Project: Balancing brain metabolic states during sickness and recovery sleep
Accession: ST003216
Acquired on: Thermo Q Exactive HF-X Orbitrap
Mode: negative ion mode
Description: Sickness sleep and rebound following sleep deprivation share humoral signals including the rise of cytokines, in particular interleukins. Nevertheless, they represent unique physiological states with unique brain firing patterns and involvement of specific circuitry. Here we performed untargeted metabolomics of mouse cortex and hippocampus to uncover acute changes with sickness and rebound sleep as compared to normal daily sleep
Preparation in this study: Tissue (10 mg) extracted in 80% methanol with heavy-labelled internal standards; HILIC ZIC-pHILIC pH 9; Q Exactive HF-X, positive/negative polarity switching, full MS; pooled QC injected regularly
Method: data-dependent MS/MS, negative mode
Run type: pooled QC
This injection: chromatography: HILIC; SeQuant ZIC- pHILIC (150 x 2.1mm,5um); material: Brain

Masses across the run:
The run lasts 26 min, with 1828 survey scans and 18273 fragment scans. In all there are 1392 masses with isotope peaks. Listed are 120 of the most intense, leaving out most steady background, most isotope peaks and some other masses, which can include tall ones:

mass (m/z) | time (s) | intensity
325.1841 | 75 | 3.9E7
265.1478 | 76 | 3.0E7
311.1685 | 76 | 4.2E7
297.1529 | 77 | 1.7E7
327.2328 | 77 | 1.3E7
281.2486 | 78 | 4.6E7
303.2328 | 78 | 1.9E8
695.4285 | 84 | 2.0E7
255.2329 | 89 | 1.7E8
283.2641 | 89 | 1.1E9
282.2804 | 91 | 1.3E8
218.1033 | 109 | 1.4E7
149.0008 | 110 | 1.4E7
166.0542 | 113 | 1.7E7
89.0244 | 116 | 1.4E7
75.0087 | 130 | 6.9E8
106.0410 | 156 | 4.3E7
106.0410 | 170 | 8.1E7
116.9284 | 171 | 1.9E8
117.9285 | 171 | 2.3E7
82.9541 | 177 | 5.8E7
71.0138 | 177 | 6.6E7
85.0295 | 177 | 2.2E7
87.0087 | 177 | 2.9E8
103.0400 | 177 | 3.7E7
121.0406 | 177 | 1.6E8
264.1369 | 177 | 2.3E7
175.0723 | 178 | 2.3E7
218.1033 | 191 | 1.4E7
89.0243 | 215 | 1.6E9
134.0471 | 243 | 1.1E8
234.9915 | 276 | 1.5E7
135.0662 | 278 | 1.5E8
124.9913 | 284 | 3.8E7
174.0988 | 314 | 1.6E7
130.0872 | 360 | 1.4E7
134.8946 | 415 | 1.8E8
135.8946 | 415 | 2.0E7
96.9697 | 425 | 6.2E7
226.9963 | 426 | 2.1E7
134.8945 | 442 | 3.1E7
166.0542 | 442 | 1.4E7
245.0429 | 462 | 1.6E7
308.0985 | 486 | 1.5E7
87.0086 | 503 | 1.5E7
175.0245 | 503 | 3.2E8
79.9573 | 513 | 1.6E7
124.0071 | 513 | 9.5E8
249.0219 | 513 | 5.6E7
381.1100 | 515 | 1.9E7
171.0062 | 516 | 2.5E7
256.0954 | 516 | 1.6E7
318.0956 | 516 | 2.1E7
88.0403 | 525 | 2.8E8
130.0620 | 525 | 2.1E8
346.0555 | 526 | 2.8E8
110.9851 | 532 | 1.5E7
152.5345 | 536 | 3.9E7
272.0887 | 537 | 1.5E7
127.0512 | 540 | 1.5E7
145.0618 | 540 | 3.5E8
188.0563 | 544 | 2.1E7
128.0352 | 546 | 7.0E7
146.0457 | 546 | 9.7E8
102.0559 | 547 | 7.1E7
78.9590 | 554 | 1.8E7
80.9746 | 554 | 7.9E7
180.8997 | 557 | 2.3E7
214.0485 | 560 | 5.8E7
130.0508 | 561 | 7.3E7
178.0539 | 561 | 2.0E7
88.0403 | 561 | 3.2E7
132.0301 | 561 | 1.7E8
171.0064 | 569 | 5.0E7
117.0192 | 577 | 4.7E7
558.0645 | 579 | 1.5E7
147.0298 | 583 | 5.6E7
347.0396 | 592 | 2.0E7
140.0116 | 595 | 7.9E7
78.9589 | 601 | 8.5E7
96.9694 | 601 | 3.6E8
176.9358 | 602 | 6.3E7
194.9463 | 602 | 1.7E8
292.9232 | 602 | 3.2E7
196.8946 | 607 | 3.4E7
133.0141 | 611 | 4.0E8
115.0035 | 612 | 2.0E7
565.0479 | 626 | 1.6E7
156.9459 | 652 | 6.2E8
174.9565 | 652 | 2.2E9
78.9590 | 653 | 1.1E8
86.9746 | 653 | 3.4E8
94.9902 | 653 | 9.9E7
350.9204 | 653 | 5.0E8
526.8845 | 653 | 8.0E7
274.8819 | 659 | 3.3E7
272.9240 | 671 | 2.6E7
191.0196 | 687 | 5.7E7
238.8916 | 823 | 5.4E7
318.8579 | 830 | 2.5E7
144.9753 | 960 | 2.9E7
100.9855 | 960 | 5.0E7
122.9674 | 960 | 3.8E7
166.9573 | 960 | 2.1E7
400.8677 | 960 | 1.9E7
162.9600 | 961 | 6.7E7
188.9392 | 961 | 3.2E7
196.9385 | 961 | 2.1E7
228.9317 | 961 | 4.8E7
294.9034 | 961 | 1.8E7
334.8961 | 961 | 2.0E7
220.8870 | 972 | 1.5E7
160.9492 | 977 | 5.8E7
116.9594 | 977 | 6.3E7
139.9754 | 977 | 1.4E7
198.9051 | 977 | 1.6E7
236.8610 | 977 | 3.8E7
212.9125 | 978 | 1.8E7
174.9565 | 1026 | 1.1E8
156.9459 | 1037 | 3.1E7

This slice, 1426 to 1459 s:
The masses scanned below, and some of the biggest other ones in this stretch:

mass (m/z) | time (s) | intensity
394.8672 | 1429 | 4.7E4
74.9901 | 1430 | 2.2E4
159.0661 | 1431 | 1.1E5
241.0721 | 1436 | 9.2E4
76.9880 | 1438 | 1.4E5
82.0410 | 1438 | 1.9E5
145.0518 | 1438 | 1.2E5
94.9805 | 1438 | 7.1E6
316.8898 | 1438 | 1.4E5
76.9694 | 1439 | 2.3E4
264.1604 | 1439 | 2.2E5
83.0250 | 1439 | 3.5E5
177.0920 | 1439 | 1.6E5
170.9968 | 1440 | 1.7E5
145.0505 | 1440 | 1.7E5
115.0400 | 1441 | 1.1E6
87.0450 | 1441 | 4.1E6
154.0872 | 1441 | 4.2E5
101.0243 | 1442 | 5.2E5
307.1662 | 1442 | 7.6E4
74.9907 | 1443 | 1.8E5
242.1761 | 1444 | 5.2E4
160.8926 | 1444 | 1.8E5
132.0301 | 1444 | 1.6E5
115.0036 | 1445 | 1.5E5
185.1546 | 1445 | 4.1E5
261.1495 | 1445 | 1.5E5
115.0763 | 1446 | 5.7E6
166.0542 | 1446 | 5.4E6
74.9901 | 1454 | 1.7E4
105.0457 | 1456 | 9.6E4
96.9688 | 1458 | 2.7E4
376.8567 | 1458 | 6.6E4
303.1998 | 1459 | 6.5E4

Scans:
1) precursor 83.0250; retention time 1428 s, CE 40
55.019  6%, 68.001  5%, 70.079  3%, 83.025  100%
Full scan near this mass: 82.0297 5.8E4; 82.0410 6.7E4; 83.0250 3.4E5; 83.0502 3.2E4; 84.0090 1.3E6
Likely formula C3H4N2O ([M-H]-, ion C3H3N2O-).

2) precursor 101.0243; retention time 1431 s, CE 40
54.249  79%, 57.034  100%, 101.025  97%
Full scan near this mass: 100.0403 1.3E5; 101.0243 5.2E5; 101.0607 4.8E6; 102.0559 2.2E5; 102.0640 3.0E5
The ion is C4H5O3-. A better scan would help confirm this. Confidence 0.98. The spectrum may be mixed.
Fragment ions: m/z 57.034 C3H5O- (CO2 lost); m/z 101.025 precursor

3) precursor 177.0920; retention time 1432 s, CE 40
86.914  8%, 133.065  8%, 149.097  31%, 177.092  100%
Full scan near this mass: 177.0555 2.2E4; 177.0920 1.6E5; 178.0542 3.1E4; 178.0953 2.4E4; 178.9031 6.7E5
Likely formula C11H14O2 ([M-H]-, ion C11H13O2-). Confidence 0.92.
Fragment ions: m/z 133.065 C9H9O- (C2H4O lost); m/z 149.097 C10H13O- (CO lost); m/z 177.092 precursor
Ranked candidates for C11H14O2 [M-H]-: 2-hydroxy-6-methyl-3-propan-2-ylbenzaldehyde, Cc1ccc(C(C)C)c(O)c1C=O 15%; none of these 85%

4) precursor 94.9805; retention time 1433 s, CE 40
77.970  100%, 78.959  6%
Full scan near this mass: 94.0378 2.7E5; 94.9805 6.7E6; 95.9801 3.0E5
Reads as inorganic or metal-containing ion. Confidence 0.65.

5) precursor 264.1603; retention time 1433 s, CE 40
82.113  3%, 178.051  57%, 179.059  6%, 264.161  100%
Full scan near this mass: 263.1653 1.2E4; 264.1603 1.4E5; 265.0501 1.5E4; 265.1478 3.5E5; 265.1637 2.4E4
Likely formula C15H23NO3 ([M-H]-, ion C15H22NO3-). Confidence 0.99.
Fragment ions: m/z 178.051 C9H8NO3- (C6H14 lost); m/z 264.161 precursor

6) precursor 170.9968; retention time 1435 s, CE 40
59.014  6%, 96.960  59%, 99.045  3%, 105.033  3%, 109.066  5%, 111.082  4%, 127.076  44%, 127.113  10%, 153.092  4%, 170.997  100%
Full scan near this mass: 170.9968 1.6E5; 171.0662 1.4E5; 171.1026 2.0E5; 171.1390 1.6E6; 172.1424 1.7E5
The ion is C3H7O6S-. Confidence 0.91. Likely class: Organic sulfuric acids and derivatives.
Fragment ions: m/z 59.014 C2H3O2-; m/z 96.960 HO4S- (C3H6O2 lost); m/z 170.997 precursor

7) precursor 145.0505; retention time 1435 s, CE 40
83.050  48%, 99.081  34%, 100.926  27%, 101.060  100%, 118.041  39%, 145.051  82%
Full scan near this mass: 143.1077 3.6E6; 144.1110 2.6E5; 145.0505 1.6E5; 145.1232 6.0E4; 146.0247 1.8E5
The ion is C6H9O4-. Confidence 1.00. Likely class: Fatty Acyls.
Fragment ions: m/z 83.050 C5H7O- (CH2O3 lost); m/z 101.060 C5H9O2- (CO2 lost); m/z 145.051 precursor

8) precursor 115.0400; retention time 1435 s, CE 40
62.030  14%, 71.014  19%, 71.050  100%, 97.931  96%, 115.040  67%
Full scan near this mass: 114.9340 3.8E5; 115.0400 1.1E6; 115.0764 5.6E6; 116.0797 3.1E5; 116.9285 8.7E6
Likely formula C5H8O3 ([M-H]-, ion C5H7O3-). Confidence 0.97.
Fragment ions: m/z 71.014 C3H3O2- (C2H4O lost); m/z 71.050 C4H7O- (CO2 lost); m/z 115.040 precursor
Ranked candidates for C5H8O3 [M-H]-: 5-oxopentanoate, O=CCCCC(=O)O 15%; 4-hydroxypent-2-enoic acid, CC(O)C=CC(=O)O 7%; 3-hydroxypent-3-enoic acid, CC=C(O)CC(=O)O 7%; none of these 71%

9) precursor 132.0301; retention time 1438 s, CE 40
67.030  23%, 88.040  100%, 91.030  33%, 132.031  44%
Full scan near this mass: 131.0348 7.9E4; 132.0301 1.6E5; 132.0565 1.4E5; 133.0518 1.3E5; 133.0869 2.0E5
The ion is C4H6NO4-. Confidence 1.00.
Fragment ions: m/z 88.040 C3H6NO2- (CO2 lost); m/z 132.031 precursor

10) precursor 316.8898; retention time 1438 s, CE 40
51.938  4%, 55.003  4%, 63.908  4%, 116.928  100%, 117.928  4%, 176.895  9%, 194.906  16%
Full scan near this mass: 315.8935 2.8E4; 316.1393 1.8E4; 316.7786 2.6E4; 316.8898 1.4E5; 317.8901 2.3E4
Reads as inorganic or metal-containing ion. Confidence 0.80.

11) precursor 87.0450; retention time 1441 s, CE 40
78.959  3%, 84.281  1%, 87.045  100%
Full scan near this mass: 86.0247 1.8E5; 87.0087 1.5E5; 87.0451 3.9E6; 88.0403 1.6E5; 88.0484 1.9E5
The ion is C4H7O2-. A better scan would help confirm this.

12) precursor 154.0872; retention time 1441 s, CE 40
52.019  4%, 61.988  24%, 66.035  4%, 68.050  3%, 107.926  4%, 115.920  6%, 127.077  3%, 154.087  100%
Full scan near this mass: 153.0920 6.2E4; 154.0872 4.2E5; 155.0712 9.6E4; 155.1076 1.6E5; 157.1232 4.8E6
Best ion formula, uncertain: C8H12NO2-.

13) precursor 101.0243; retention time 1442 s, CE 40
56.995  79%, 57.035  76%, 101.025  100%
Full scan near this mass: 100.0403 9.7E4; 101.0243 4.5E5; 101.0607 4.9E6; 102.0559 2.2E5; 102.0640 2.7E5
The ion is C4H5O3-. A better scan would help confirm this. The spectrum may be mixed.

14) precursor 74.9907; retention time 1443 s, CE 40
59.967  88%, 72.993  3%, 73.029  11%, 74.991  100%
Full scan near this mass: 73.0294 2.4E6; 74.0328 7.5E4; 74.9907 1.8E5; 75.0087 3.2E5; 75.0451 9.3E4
Likely formula C2H4OS ([M-H]-, ion C2H3OS-). Confidence 0.88. The spectrum may be mixed.
Ranked candidates for C2H4OS [M-H]-: Thioacetic acid, CC(=O)S 55%; none of these 45%

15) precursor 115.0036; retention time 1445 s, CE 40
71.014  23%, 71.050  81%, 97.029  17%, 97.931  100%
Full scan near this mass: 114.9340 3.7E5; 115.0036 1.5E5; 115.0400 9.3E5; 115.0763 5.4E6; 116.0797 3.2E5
The ion is C4H3O4-. The spectrum may be mixed.

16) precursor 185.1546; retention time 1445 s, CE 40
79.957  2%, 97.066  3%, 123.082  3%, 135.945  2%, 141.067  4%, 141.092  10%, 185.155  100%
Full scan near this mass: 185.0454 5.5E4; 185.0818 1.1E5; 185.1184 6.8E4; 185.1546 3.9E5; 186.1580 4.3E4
Likely formula C11H22O2 ([M-H]-, ion C11H21O2-). Confidence 0.99.
Fragment ions: m/z 97.066 C6H9O- (C5H12O lost); m/z 123.082 C8H11O-; m/z 141.092 C8H13O2- (C3H8 lost); m/z 185.155 precursor

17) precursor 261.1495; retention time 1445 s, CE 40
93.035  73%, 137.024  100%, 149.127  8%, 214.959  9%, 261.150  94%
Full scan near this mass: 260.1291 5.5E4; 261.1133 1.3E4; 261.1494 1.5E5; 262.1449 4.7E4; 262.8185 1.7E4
Likely formula C16H22O3 ([M-H]-, ion C16H21O3-). Confidence 0.91.
Fragment ions: m/z 93.035 C6H5O-; m/z 137.024 C7H5O3-; m/z 261.150 precursor
Ranked candidates for C16H22O3 [M-H]-: Homosalate, CC1CC(OC(=O)c2ccccc2O)CC(C)(C)C1 43%; [(E)-non-6-enyl] 4-hydroxybenzoate, CCC=CCCCCCOC(=O)c1ccc(O)cc1 10%; [(E)-non-5-enyl] 4-hydroxybenzoate, CCCC=CCCCCOC(=O)c1ccc(O)cc1 7%; none of these 40%

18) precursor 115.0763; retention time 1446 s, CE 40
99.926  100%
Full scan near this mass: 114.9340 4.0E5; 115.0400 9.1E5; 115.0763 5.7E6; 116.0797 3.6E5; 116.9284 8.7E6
Best ion formula, uncertain: C6H11O2-. Some main peaks are unassigned, so the spectrum may be mixed.

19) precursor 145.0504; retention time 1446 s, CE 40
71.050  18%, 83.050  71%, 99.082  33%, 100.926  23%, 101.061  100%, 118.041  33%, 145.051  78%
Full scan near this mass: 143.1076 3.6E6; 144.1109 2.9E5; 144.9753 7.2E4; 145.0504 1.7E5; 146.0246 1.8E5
The ion is C6H9O4-. Confidence 1.00. Likely class: Fatty Acyls.
Fragment ions: m/z 71.050 C4H7O- (C2H2O3 lost); m/z 83.050 C5H7O- (CH2O3 lost); m/z 101.061 C5H9O2- (CO2 lost); m/z 145.051 precursor

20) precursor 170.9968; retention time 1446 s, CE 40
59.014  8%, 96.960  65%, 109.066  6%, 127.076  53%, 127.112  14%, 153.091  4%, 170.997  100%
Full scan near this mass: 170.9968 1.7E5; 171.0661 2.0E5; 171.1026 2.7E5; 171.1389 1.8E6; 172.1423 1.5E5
The ion is C3H7O6S-. Confidence 0.91.
Fragment ions: m/z 59.014 C2H3O2-; m/z 96.960 HO4S- (C3H6O2 lost); m/z 170.997 precursor

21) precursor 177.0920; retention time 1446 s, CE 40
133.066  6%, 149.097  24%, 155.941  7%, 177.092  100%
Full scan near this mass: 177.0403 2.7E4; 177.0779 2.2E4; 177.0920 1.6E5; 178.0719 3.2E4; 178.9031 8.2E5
Likely formula C11H14O2 ([M-H]-, ion C11H13O2-). Confidence 0.89.
Fragment ions: m/z 133.066 C9H9O- (C2H4O lost); m/z 149.097 C10H13O- (CO lost); m/z 177.092 precursor
Ranked candidates for C11H14O2 [M-H]-: 2-hydroxy-6-methyl-3-propan-2-ylbenzaldehyde, Cc1ccc(C(C)C)c(O)c1C=O 15%; none of these 85%

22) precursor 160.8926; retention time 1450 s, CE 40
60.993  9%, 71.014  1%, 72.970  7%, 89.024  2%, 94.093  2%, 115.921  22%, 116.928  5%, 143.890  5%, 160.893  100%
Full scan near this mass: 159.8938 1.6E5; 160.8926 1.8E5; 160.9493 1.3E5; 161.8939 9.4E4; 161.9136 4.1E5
Reads as inorganic or metal-containing ion. Confidence 0.80. The spectrum may be mixed.

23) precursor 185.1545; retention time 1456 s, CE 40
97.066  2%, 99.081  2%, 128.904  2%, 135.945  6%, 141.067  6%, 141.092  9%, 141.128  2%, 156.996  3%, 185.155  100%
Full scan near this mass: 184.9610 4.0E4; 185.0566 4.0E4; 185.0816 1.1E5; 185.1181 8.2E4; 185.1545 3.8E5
Likely formula C11H22O2 ([M-H]-, ion C11H21O2-).

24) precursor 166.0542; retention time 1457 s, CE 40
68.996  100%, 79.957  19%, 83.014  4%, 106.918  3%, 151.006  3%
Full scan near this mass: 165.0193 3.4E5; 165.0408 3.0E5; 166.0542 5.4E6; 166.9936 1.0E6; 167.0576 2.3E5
Best ion formula, uncertain: C5H12NO3S-. A better scan would help confirm this. Some main peaks are unassigned, so the spectrum may be mixed.

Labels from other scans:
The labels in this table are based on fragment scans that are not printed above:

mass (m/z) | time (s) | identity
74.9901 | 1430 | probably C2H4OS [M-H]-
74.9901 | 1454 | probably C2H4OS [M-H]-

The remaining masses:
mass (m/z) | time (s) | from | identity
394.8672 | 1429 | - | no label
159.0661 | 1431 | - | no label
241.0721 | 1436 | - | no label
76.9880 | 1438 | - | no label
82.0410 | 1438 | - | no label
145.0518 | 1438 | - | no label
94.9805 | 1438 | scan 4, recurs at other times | probably an inorganic or metal-containing ion (perhaps background, or a peak's tail)
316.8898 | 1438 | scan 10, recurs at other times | probably an inorganic or metal-containing ion (perhaps background, or a peak's tail)
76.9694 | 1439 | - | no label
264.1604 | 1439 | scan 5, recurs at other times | probably C15H23NO3 [M-H]- (perhaps background, or a peak's tail)
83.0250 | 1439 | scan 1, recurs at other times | probably C3H4N2O [M-H]- (perhaps background, or a peak's tail)
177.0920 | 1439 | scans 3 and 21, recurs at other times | probably C11H14O2 [M-H]- (perhaps background, or a peak's tail)
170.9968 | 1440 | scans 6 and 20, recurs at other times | C3H7O6S- (perhaps background, or a peak's tail)
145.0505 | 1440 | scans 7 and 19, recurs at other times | C6H9O4- (perhaps background, or a peak's tail)
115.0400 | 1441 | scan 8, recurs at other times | probably C5H8O3 [M-H]- (perhaps background, or a peak's tail)
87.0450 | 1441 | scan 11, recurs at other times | probably C4H7O2- (perhaps background, or a peak's tail)
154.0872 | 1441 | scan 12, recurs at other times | tentatively C8H12NO2- (perhaps background, or a peak's tail)
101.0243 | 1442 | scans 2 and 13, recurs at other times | probably C4H5O3- (the spectrum may be mixed) (perhaps background, or a peak's tail)
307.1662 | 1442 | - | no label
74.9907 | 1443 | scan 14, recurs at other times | probably C2H4OS [M-H]- (the spectrum may be mixed) (perhaps background, or a peak's tail)
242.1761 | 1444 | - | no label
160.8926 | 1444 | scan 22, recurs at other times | probably an inorganic or metal-containing ion (perhaps background, or a peak's tail)
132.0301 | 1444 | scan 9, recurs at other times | C4H6NO4- (perhaps background, or a peak's tail)
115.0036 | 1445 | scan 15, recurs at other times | probably C4H3O4- (the spectrum may be mixed) (perhaps background, or a peak's tail)
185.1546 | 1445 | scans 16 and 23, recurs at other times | probably C11H22O2 [M-H]- (perhaps background, or a peak's tail)
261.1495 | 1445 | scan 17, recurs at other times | probably C16H22O3 [M-H]- (perhaps background, or a peak's tail)
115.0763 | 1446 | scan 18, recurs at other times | tentatively C6H11O2- (the spectrum may be mixed) (perhaps background, or a peak's tail)
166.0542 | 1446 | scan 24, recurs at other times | tentatively C5H12NO3S- (the spectrum may be mixed) (perhaps background, or a peak's tail)
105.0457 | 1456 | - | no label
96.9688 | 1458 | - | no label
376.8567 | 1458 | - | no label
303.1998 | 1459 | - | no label